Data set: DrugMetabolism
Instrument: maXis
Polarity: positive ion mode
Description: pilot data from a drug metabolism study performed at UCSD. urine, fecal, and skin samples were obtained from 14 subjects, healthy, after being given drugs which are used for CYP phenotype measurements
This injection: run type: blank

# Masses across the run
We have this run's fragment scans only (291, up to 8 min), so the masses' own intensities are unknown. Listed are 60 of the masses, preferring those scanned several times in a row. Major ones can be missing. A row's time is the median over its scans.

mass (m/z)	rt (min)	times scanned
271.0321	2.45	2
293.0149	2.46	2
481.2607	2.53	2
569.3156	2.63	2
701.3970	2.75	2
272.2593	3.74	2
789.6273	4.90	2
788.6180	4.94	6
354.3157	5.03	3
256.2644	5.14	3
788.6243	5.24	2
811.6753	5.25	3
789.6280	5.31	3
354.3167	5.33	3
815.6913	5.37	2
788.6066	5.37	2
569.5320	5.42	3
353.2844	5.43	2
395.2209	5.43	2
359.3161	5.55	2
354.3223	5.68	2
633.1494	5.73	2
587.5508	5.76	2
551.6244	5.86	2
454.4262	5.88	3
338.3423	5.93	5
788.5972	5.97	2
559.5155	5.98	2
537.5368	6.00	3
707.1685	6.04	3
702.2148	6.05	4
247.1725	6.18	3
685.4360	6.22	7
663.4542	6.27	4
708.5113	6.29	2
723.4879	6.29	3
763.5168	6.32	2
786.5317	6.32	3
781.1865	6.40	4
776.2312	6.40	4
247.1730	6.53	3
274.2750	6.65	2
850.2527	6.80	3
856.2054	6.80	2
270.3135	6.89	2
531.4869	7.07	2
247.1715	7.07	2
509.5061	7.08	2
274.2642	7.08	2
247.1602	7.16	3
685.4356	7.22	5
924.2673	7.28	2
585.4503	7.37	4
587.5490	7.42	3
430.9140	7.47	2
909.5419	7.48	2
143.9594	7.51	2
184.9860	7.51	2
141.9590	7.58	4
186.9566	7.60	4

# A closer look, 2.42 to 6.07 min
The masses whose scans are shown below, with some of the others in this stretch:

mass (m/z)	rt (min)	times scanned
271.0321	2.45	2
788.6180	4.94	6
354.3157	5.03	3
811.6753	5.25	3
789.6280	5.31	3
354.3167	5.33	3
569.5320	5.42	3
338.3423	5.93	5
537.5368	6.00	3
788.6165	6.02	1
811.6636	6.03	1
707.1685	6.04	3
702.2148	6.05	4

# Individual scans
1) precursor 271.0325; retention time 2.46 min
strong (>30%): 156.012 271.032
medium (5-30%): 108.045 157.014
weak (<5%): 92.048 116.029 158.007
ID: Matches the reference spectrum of sulfamethizole. Formula C9H10N4O2S2, ion [M+H]+, structure Cc1nnc(NS(=O)(=O)c2ccc(N)cc2)s1.

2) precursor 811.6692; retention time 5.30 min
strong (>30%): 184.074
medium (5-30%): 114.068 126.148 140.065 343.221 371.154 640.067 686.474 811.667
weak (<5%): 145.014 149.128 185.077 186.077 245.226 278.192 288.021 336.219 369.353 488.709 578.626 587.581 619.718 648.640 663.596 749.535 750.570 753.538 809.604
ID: Lipid: SM 42:3;O2 (C47H91N2O6P, [M+H]+).

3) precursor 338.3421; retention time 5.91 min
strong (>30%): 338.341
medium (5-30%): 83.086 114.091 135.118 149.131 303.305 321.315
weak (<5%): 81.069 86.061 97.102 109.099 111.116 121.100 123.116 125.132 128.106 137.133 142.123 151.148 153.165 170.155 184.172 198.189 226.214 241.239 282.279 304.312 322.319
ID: The ion is C22H44NO+.

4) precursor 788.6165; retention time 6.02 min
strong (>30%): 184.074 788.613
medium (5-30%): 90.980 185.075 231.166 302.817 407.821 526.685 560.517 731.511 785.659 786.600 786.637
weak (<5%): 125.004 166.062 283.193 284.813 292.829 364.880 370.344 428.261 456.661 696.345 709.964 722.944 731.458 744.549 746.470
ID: phosphatidylcholine; PC 36:1; C44H86NO8P; [M+H]+.

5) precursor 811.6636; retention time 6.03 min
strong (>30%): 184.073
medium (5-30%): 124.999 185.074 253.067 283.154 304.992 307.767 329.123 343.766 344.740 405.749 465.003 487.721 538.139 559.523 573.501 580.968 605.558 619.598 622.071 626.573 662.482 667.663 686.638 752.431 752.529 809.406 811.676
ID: Fragments are those of a sphingomyelin. Mass fits SM 42:3;O2, C47H91N2O6P, as [M+H]+.

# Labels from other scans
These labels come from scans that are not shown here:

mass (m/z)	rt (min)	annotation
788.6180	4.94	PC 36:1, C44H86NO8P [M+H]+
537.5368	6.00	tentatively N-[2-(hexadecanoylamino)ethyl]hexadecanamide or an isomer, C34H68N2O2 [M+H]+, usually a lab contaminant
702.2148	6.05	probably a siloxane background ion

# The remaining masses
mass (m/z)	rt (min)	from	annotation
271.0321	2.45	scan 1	putatively sulfamethizole, C9H10N4O2S2 [M+H]+, often an added standard
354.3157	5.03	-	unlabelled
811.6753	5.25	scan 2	SM 42:3;O2, C47H91N2O6P [M+H]+
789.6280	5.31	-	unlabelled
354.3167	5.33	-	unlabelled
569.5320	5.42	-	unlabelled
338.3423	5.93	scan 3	C22H44NO+
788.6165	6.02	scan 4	PC 36:1, C44H86NO8P [M+H]+
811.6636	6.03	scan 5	SM 42:3;O2, C47H91N2O6P [M+H]+
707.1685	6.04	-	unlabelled